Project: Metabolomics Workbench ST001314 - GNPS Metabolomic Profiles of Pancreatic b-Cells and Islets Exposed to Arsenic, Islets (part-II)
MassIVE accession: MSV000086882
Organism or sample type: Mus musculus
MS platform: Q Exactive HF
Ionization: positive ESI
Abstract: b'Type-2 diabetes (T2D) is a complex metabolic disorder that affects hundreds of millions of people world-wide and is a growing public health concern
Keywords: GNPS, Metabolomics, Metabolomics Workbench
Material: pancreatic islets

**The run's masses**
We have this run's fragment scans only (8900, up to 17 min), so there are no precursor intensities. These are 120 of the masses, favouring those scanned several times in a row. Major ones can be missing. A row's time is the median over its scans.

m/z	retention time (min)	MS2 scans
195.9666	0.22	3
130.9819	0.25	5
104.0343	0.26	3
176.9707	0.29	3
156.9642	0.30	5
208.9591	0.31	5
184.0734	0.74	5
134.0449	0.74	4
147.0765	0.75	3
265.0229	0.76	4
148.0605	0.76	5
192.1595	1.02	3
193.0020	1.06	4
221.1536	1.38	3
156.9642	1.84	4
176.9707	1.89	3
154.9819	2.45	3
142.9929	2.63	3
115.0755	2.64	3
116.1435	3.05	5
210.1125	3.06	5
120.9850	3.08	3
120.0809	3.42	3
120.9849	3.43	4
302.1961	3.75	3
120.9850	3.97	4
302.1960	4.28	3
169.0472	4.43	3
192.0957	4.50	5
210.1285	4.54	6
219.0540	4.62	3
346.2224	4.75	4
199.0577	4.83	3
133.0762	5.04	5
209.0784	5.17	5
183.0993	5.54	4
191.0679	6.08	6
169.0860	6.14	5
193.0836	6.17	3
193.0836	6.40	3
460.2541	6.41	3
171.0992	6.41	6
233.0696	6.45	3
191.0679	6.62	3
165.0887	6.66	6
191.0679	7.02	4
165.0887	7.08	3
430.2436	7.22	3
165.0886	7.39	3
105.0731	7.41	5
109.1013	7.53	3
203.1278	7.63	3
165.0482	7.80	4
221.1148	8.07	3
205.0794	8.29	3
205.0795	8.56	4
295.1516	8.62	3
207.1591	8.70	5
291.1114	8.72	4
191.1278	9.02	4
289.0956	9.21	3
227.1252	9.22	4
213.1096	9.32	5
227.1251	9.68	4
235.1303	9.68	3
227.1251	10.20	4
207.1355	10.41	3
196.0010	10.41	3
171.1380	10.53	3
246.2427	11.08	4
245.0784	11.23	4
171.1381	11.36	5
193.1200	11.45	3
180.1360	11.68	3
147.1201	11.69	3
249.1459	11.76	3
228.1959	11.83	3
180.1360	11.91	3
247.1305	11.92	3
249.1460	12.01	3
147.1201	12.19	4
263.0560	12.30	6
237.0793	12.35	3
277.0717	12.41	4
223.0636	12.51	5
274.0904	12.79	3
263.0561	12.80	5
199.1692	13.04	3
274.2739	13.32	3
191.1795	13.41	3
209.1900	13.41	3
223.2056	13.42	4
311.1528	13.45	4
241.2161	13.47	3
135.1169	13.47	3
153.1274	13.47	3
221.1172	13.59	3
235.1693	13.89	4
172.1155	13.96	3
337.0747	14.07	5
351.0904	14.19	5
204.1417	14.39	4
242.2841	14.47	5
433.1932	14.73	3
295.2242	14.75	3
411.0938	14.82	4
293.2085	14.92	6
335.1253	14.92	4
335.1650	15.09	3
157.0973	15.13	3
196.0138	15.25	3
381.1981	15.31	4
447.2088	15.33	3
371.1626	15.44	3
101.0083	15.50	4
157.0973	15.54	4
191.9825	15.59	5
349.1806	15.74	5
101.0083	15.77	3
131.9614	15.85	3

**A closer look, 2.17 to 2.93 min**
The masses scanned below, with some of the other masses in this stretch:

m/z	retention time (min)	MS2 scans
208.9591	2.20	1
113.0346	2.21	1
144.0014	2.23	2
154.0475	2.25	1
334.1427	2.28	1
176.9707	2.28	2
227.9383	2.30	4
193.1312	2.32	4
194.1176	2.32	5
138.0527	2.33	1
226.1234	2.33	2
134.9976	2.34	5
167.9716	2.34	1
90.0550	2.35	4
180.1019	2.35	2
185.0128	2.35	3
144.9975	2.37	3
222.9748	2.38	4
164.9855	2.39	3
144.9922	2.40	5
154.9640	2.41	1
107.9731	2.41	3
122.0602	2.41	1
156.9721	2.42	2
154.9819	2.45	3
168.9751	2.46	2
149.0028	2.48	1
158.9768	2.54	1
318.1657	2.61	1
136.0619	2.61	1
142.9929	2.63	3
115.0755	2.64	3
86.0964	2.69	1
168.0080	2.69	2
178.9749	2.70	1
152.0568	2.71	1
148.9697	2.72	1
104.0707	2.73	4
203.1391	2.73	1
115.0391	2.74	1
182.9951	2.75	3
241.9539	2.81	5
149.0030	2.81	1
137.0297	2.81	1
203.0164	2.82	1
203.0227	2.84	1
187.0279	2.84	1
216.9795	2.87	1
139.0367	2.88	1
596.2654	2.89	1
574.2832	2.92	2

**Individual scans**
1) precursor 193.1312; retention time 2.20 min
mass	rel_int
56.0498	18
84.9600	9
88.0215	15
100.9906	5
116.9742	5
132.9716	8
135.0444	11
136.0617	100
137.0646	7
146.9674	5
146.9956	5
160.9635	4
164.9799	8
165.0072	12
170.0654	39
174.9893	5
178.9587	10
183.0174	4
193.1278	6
No confident match or formula.

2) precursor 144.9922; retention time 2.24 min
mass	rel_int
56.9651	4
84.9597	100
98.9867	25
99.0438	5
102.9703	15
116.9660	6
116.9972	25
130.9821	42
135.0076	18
Reads as inorganic or metal-containing ion.

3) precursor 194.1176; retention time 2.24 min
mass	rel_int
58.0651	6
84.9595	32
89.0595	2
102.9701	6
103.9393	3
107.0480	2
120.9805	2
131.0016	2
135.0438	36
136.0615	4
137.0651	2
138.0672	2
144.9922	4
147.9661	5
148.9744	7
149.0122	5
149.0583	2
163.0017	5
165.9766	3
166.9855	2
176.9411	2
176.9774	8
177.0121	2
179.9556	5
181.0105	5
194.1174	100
Ion formula C11H16NO2+; adduct and structure open. A better scan would help confirm this.

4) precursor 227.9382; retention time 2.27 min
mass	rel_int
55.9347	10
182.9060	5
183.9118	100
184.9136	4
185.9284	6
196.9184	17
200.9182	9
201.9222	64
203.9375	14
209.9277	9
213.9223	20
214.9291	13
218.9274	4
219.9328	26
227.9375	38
Likely iron adduct ion: FeC6H5N2O2Cl+.

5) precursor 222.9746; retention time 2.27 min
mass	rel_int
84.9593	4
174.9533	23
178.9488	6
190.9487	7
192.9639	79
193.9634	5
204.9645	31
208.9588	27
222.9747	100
Reads as inorganic or metal-containing ion.

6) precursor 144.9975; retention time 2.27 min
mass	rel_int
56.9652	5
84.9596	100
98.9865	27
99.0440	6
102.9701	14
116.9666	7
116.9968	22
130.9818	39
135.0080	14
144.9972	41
Reads as inorganic or metal-containing ion.

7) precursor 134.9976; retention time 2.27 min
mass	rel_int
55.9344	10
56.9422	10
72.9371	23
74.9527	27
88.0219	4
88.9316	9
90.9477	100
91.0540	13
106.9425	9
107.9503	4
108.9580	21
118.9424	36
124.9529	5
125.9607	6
Reads as inorganic or metal-containing ion.

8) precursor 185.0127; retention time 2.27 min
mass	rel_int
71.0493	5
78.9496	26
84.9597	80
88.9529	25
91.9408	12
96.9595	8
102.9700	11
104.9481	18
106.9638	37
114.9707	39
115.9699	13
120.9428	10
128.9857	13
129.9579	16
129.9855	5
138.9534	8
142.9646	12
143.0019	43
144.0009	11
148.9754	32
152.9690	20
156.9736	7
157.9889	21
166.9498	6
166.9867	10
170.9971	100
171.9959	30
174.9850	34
Reads as inorganic or metal-containing ion.

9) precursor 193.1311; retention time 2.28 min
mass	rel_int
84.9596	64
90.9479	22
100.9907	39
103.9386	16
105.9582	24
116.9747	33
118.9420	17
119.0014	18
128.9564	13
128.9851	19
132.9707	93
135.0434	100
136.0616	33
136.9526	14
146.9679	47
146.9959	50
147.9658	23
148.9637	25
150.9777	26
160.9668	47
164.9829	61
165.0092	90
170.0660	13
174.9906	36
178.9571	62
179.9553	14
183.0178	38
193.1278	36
No annotation.

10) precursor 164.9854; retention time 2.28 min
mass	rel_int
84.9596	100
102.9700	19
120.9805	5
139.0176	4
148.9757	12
Reads as inorganic or metal-containing ion.

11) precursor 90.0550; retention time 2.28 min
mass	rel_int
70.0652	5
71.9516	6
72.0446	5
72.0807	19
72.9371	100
Ion formula C3H8NO2+; adduct and structure open. Much of the strong signal is not assigned to this ion.

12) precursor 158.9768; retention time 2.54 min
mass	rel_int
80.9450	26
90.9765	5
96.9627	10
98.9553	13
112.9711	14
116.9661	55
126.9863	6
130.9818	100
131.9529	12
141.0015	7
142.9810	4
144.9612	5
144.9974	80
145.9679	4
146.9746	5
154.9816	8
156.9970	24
Reads as inorganic or metal-containing ion.

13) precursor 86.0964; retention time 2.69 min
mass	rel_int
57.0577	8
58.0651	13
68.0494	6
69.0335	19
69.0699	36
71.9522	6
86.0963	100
Likely formula C5H11N ([M+H]+, ion C5H12N+).
Structure candidates for C5H11N [M+H]+, most likely first:
- 15% pentan-2-imine, CCCC(C)=N
- 10% Piperidine, C1CCNCC1
- 75% not listed
Fragment ions:
- 58.0651 C3H8N+ (C2H4 lost)
- 69.0699 C5H9+ (NH3 lost)
- 86.0963 C5H12N+ (precursor)

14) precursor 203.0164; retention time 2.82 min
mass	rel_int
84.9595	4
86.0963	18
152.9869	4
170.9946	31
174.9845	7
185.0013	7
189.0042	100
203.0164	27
Likely calcium adduct ion: CaC5H11N2O2S+. A better scan would help confirm this.

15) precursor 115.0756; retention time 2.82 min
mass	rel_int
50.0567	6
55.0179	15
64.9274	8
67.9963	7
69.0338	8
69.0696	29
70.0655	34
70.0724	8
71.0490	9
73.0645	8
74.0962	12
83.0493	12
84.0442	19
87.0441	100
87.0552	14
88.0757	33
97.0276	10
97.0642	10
Neutral losses: H2O to 97.0642, C2H4 to 87.0441, CH4O to 83.0493, CH2O2 to 69.0696.

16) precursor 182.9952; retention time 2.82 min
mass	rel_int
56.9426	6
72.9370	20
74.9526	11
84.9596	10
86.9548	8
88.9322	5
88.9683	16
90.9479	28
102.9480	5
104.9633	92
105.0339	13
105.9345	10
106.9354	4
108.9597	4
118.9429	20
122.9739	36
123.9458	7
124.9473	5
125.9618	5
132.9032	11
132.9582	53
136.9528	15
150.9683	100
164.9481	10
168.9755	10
Reads as inorganic or metal-containing ion.

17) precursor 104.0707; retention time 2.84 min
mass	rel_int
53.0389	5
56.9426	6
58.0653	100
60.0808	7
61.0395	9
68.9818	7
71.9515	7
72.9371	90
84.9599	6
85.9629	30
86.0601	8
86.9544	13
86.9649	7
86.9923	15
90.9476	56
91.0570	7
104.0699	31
[M+H]+ of C4H9NO2; best candidate, uncertain: 2-aminobutyric acid, CCC(N)C(=O)O. Much of the strong signal is not assigned to this ion.

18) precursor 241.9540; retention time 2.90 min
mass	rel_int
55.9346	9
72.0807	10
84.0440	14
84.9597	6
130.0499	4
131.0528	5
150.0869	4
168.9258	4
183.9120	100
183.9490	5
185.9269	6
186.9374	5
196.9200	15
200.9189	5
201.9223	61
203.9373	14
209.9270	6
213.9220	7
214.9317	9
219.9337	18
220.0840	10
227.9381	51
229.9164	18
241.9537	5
Reads as inorganic or metal-containing ion.

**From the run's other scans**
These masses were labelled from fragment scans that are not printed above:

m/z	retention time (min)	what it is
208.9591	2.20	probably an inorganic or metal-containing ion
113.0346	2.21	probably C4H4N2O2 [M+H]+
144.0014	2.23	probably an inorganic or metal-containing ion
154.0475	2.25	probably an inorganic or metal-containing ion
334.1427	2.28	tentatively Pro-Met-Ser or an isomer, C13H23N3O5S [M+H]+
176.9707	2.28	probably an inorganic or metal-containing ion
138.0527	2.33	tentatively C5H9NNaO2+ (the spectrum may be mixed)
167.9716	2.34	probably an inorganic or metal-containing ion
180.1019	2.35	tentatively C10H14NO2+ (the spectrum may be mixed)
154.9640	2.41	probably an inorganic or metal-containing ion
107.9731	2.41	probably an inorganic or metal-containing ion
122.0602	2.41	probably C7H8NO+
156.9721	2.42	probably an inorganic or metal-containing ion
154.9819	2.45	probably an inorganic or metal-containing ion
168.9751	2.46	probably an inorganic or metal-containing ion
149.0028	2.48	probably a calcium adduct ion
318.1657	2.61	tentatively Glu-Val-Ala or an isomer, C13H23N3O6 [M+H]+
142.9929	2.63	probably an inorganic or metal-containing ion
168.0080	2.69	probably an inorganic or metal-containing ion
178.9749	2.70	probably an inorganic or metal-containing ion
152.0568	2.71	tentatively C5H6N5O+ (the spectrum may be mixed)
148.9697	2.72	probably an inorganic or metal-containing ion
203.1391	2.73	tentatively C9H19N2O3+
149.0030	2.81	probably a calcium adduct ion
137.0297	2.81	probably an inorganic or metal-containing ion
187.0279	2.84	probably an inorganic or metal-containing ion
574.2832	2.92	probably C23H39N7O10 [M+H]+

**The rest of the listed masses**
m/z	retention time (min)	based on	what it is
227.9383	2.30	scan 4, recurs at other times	probably an iron adduct ion (perhaps background, or a peak's tail)
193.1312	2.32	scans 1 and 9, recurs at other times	no label (perhaps background, or a peak's tail)
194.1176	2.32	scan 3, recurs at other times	probably C11H16NO2+ (perhaps background, or a peak's tail)
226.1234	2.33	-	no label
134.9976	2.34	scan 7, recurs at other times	probably an inorganic or metal-containing ion (perhaps background, or a peak's tail)
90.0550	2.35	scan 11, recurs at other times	probably C3H8NO2+ (the spectrum may be mixed) (perhaps background, or a peak's tail)
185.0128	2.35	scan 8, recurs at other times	probably an inorganic or metal-containing ion (perhaps background, or a peak's tail)
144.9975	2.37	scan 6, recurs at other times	probably an inorganic or metal-containing ion (perhaps background, or a peak's tail)
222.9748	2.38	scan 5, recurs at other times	probably an inorganic or metal-containing ion (perhaps background, or a peak's tail)
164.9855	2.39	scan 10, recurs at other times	probably an inorganic or metal-containing ion (perhaps background, or a peak's tail)
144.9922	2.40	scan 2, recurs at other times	probably an inorganic or metal-containing ion (perhaps background, or a peak's tail)
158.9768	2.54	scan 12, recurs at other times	probably an inorganic or metal-containing ion (perhaps background, or a peak's tail)
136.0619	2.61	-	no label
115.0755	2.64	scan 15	no label
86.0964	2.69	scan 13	probably C5H11N [M+H]+
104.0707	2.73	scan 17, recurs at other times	tentatively 2-aminobutyric acid, C4H9NO2 [M+H]+ (the spectrum may be mixed) (perhaps background, or a peak's tail)
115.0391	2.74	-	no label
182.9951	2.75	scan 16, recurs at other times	probably an inorganic or metal-containing ion (perhaps background, or a peak's tail)
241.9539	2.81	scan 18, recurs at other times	probably an inorganic or metal-containing ion (perhaps background, or a peak's tail)
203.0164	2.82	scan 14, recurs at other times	probably a calcium adduct ion (perhaps background, or a peak's tail)
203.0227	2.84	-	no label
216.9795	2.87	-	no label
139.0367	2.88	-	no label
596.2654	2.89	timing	probably [M+Na]+ of the molecule that gives 574.2832 (C23H39N7O10)

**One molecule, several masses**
- At 2.92 min, 2 masses probably come from one molecule, C23H39N7O10: 574.2832 [M+H]+ and 596.2654 [M+Na]+.